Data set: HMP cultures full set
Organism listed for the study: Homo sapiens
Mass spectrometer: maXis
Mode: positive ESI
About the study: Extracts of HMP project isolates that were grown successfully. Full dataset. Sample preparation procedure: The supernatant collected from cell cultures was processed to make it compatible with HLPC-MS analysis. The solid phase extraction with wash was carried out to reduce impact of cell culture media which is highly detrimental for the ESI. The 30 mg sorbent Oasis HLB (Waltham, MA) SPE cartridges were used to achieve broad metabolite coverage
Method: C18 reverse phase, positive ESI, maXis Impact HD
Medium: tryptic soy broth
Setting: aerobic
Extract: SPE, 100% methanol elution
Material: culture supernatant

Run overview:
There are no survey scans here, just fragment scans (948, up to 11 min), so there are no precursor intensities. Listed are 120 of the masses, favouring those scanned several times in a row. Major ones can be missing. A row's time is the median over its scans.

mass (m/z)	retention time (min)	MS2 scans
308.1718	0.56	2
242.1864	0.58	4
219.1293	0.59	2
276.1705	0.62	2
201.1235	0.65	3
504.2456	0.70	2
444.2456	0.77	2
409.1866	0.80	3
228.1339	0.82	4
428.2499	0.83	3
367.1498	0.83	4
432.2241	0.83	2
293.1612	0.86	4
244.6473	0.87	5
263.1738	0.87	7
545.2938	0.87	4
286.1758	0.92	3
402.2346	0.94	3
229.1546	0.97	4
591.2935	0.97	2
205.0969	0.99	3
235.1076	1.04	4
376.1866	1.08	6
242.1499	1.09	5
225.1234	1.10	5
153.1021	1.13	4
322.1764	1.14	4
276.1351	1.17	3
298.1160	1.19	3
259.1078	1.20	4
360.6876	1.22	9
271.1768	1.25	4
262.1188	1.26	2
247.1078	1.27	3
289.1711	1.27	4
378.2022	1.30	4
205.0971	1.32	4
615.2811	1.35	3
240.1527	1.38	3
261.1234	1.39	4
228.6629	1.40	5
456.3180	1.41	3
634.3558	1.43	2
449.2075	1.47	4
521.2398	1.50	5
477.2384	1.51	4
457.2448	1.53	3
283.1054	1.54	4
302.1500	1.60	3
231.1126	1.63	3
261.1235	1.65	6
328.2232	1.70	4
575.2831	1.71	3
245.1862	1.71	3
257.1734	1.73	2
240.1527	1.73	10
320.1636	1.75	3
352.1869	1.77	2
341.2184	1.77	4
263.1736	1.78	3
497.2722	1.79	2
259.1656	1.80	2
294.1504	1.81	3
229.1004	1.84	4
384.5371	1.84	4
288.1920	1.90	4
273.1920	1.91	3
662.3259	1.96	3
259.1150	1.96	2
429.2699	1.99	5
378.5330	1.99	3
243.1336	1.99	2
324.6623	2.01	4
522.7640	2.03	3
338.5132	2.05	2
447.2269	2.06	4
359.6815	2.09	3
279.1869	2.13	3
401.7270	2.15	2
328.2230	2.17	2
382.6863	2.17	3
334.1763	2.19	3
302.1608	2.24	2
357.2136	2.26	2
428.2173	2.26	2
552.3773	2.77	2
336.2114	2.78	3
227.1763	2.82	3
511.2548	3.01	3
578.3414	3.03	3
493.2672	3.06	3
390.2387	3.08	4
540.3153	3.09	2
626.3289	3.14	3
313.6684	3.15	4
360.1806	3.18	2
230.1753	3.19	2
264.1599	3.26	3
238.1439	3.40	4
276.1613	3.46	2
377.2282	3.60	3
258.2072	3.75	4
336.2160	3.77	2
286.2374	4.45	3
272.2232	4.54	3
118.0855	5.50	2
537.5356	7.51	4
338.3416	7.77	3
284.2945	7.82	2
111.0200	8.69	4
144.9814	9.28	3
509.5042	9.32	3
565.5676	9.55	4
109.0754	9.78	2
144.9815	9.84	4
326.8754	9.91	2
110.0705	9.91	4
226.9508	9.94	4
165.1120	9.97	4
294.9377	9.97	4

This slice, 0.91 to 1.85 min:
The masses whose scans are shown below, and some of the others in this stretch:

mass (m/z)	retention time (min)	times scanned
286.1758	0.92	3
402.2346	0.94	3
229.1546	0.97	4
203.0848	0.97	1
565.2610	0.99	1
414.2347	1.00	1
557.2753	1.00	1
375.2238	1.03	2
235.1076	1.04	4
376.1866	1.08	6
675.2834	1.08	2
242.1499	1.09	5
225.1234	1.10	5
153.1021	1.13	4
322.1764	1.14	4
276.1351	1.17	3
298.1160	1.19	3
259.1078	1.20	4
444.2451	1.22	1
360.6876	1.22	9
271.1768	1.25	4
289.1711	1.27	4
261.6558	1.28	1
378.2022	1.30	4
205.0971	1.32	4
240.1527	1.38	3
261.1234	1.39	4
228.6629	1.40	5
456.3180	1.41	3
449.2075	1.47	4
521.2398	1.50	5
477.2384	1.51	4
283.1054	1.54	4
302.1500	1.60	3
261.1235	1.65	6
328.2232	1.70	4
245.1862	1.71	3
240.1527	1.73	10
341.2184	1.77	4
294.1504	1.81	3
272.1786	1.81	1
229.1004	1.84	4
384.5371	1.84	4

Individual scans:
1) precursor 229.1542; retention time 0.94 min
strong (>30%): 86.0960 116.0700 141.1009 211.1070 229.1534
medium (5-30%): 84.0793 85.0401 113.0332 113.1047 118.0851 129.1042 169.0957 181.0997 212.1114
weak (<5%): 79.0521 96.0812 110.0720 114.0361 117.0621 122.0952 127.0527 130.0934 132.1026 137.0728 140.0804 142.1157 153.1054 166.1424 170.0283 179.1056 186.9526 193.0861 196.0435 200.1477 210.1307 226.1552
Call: C11H21N2O3+; most likely C11H20N2O3 as [M+H]+. No structure assigned. (p = 0.92).
Peak assignments:
85.0401 C3H5N2O+
86.0960 C5H12N+
113.0332 C4H5N2O2+
116.0700 C5H10NO2+
118.0851 C5H12NO2+
132.1026 C6H14NO2+
141.1009 C7H13N2O+
169.0957 C8H13N2O2+
229.1534 C11H21N2O3+ precursor

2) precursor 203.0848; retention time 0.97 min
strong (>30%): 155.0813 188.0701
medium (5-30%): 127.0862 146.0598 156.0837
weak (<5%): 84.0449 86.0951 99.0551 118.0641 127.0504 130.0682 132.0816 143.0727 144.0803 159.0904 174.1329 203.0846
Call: C8H15N2O2S+; most likely C8H14N2O2S as [M+H]+. No structure assigned. (p = 0.99).
Peak assignments:
99.0551 C4H7N2O+
118.0641 C8H8N+
127.0862 C6H11N2O+
155.0813 C7H11N2O2+
203.0846 C8H15N2O2S+ precursor

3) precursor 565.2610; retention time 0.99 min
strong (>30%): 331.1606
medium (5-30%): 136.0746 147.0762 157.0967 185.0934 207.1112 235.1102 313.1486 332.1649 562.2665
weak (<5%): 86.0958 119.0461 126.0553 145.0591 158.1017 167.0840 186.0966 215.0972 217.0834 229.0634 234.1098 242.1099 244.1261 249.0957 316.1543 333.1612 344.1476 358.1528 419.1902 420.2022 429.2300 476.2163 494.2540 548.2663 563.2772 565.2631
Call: C25H37N6O9+; most likely C25H36N6O9 as [M+H]+. No structure assigned. (p = 0.98). Likely class: Polypeptides.
Peak assignments:
136.0746 C8H10NO+
147.0762 C5H11N2O3+
157.0967 C7H13N2O2+
185.0934 C11H11N3+•
235.1102 C17H15O+
331.1606 C13H23N4O6+
565.2631 C25H37N6O9+ precursor
Possible structures for C25H36N6O9 [M+H]+ (probability):
10% CC(N)C(=O)NC(Cc1ccc(O)cc1)C(=O)N1CCCC1C(=O)NC(CO)C(=O)NCC(=O)NC(C)C(=O)O (in silico)
3% CC(NC(=O)CNC(=O)C(CO)NC(=O)C1CCCN1C(=O)C(C)NC(=O)C(N)Cc1ccc(O)cc1)C(=O)O (in silico)
87% not listed

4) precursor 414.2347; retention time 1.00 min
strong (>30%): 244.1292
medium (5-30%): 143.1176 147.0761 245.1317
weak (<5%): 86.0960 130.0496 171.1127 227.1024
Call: C18H32N5O6+; most likely C18H31N5O6 as [M+H]+. No structure assigned. (p = 0.99).
Peak assignments:
130.0496 C5H8NO3+
143.1176 C7H15N2O+
147.0761 C5H11N2O3+
244.1292 C10H18N3O4+
Possible structures for C18H31N5O6 [M+H]+ (probability):
11% CCC(C)C(NC(=O)CN)C(=O)N1CCCC1C(=O)NC(CCC(N)=O)C(=O)O (in silico)
5% CC(C)CC(NC(=O)CN)C(=O)N1CCCC1C(=O)NC(CCC(N)=O)C(=O)O (in silico)
84% not listed

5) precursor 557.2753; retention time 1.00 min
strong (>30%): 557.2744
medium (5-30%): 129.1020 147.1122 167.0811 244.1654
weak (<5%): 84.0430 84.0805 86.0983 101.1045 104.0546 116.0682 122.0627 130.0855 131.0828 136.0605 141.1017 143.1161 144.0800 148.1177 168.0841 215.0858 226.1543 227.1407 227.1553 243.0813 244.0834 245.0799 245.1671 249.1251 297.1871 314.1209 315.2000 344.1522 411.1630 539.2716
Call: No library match. Formula: undetermined. Fragments with one fitting formula: 147.1122 C6H15N2O2+, 84.0805 C5H10N+. Commonly read as 84.0805 (lysine or pipecolate immonium), though other structures fit.

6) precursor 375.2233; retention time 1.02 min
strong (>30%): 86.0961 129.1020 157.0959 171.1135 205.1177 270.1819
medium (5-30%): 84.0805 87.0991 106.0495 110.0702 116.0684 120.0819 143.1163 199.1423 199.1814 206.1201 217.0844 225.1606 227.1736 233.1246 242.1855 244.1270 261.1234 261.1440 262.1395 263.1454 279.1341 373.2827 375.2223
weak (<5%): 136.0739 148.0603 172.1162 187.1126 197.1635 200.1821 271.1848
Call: C16H31N4O6+; most likely C16H30N4O6 as [M+H]+. No structure assigned. (p = 0.98).
Peak assignments:
84.0805 C5H10N+
86.0961 C5H12N+
106.0495 C3H8NO3+
110.0702 C5H8N3+
129.1020 C6H13N2O+
148.0603 C5H10NO4+
157.0959 C7H13N2O2+
171.1135 C8H15N2O2+
187.1126 C13H15O+
197.1635 C11H21N2O+
199.1423 C10H19N2O2+
199.1814 C11H23N2O+
205.1177 C8H17N2O4+
217.0844 C13H13O3+
225.1606 C12H21N2O2+
227.1736 C12H23N2O2+
233.1246 C8H17N4O4+
242.1855 C12H24N3O2+
244.1270 C10H18N3O4+
261.1234 C14H17N2O3+
261.1440 C11H21N2O5+
262.1395 C10H20N3O5+
279.1341 C14H19N2O4+
375.2223 C16H31N4O6+ precursor

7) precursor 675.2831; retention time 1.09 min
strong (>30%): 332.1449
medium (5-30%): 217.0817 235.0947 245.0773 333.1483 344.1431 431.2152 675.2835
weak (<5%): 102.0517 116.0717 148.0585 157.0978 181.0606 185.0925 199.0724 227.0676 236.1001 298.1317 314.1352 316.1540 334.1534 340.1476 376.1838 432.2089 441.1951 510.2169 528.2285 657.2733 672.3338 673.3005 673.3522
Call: C27H43N6O14+; most likely C27H42N6O14 as [M+H]+. No structure assigned. (p = 0.97).
Peak assignments:
157.0978 C7H13N2O2+
675.2835 C27H43N6O14+ precursor

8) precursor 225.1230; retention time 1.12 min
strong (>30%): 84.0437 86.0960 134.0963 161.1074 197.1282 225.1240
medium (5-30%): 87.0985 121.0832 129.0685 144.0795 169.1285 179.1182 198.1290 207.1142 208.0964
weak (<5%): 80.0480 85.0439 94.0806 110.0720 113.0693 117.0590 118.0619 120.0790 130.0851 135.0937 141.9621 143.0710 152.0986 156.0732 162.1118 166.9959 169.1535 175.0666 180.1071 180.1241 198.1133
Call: Composition C11H17N2O3+; not identified further. (p = 1.00).
Peak assignments:
84.0437 C4H6NO+
86.0960 C5H12N+
129.0685 C10H9+
130.0851 C6H12NO2+
134.0963 C9H12N+
143.0710 C7H11O3+
144.0795 C10H10N+
161.1074 C10H13N2+
179.1182 C10H15N2O+
197.1282 C10H17N2O2+
198.1133 C10H16NO3+
208.0964 C11H14NO3+
225.1240 C11H17N2O3+ precursor

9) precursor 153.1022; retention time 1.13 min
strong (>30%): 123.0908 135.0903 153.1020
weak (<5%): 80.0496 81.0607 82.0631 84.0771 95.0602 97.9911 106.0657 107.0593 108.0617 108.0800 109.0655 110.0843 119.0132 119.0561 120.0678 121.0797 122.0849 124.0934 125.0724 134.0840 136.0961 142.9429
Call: Composition C8H13N2O+; not identified further. (p = 1.00).
Peak assignments:
107.0593 C6H7N2+
123.0908 C7H11N2+
135.0903 C8H11N2+
153.1020 C8H13N2O+ precursor

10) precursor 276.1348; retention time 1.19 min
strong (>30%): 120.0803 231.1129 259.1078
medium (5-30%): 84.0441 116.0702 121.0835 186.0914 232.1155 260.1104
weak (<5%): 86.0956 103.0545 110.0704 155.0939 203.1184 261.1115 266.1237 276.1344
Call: Composition C14H18N3O3+; not identified further. (p = 1.00).
Peak assignments:
84.0441 C4H6NO+
86.0956 C5H12N+
110.0704 C5H8N3+
116.0702 C5H10NO2+
186.0914 C12H12NO+
231.1129 C13H15N2O2+
259.1078 C14H15N2O3+
276.1344 C14H18N3O3+ precursor

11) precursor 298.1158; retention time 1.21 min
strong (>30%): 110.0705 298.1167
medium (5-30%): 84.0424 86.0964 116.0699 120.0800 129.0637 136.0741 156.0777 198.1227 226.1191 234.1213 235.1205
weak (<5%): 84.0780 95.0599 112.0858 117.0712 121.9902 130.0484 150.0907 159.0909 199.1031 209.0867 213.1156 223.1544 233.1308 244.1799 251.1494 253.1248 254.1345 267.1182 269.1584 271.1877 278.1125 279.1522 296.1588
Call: Composition C14H17N3NaO3+; not identified further. This ion alone may not settle the call. (p = 0.97).
Peak assignments:
84.0424 C2H7NNaO+
86.0964 C5H12N+
95.0599 C5H7N2+
110.0705 C5H8N3+
112.0858 C5H10N3+
116.0699 C5H10NO2+
129.0637 C3H10N2NaO2+
136.0741 C6H11NNaO+
150.0907 C9H12NO+
159.0909 C10H11N2+
213.1156 C14H15NO+•
298.1167 C14H17N3NaO3+ precursor

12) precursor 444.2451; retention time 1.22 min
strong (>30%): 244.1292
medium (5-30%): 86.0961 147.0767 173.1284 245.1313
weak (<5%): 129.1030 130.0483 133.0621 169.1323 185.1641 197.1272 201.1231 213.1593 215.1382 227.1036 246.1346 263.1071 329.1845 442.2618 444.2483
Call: C19H34N5O7+; most likely C19H33N5O7 as [M+H]+. No structure assigned. (p = 0.97).
Peak assignments:
86.0961 C5H12N+
147.0767 C5H11N2O3+
173.1284 C8H17N2O2+
244.1292 C10H18N3O4+
444.2483 C19H34N5O7+ precursor
Possible structures for C19H33N5O7 [M+H]+ (probability):
13% CCC(C)C(NC(=O)C(N)CO)C(=O)N1CCCC1C(=O)NC(CCC(N)=O)C(=O)O (in silico)
6% CC(C)CC(NC(=O)C(N)CO)C(=O)N1CCCC1C(=O)NC(CCC(N)=O)C(=O)O (in silico)
81% not listed

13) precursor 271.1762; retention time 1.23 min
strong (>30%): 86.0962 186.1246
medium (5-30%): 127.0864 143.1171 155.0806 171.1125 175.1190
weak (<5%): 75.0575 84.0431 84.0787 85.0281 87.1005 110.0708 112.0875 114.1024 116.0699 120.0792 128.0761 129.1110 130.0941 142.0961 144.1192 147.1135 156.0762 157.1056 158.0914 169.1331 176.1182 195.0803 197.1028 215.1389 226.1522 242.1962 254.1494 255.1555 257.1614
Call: C12H23N4O3+ fits the precursor's mass; [M+H]+ of C12H22N4O3. Structure not assigned.
Peak assignments:
86.0962 C5H12N+
116.0699 C5H10NO2+
127.0864 C6H11N2O+
143.1171 C7H15N2O+
155.0806 C7H11N2O2+
171.1125 C8H15N2O2+
175.1190 C6H15N4O2+

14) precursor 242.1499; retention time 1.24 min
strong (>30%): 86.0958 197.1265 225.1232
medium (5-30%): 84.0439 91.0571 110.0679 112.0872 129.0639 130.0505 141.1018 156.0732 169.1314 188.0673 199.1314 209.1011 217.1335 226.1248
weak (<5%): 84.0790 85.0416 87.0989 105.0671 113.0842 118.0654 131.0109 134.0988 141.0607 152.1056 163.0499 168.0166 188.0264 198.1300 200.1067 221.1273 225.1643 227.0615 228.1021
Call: [M+H]+ of C11H19N3O3; a weak lead is CC(C)CC1NC(=O)C(CCC(N)=O)NC1=O or something close to it. A better scan would help confirm this. (p = 0.63).
Peak assignments:
84.0439 C4H6NO+
86.0958 C5H12N+
112.0872 C5H10N3+
130.0505 C5H8NO3+
141.1018 C7H13N2O+
225.1232 C11H17N2O3+

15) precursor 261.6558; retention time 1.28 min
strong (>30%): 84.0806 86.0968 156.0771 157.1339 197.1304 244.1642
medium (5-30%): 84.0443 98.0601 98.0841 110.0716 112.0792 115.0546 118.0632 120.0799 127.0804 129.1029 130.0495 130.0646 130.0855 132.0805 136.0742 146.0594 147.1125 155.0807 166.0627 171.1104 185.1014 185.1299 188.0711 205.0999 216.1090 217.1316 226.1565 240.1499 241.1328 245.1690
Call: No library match. Formula: undetermined.

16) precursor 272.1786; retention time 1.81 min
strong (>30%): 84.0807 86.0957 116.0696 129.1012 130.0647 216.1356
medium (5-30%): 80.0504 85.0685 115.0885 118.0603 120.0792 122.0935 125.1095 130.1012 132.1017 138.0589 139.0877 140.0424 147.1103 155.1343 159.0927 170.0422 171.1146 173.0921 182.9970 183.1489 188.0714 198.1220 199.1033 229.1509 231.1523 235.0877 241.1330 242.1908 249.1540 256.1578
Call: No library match. Formula: undetermined. Fragments with one fitting formula: 86.0957 C5H12N+, 84.0807 C5H10N+, 80.0504 C5H6N+. Commonly read as 86.0957 (leucine or isoleucine immonium), 84.0807 (lysine or pipecolate immonium), though other structures fit.

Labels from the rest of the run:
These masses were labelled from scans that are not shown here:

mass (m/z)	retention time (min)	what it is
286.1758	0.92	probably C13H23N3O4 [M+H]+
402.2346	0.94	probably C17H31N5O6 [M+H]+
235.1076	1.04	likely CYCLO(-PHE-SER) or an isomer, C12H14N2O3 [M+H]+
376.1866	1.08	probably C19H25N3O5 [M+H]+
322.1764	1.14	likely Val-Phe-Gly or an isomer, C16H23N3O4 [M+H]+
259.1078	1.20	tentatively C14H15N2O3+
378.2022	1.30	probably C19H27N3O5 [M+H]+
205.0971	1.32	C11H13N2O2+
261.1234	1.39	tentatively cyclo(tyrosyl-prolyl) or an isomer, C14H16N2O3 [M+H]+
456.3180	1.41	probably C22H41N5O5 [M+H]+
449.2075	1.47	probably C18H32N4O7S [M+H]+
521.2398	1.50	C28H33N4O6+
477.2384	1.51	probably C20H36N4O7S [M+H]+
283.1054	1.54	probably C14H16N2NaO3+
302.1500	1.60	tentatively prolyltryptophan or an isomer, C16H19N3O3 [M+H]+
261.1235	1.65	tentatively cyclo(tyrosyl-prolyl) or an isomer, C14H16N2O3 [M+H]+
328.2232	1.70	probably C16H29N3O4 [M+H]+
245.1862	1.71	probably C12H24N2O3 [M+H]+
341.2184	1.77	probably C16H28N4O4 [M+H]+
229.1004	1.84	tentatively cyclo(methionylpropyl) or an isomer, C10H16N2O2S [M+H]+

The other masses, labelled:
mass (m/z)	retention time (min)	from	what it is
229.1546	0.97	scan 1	probably C11H20N2O3 [M+H]+
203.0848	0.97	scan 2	probably C8H14N2O2S [M+H]+
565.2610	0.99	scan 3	probably C25H36N6O9 [M+H]+
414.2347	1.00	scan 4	probably C18H31N5O6 [M+H]+
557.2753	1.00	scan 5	no label
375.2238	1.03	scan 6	probably C16H30N4O6 [M+H]+
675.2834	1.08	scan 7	probably C27H42N6O14 [M+H]+
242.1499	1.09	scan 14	tentatively CC(C)CC1NC(=O)C(CCC(N)=O)NC1=O or an isomer, C11H19N3O3 [M+H]+
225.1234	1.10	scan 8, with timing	probably [M+H-NH3]+ of the molecule that gives 242.1499 (tentatively CC(C)CC1NC(=O)C(CCC(N)=O)NC1=O or an isomer)
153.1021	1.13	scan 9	C8H13N2O+
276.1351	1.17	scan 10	C14H18N3O3+
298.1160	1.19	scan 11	probably C14H17N3NaO3+
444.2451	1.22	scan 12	probably C19H33N5O7 [M+H]+
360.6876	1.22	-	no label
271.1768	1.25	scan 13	probably C12H22N4O3 [M+H]+
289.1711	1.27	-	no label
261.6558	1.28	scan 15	no label
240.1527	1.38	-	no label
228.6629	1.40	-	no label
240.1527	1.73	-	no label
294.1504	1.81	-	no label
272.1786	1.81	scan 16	no label
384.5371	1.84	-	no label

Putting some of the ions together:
- At 1.09 min, 2 masses probably come from one molecule, tentatively CC(C)CC1NC(=O)C(CCC(N)=O)NC1=O or an isomer (C11H19N3O3): 242.1499 [M+H]+ and 225.1234 [M+H-NH3]+.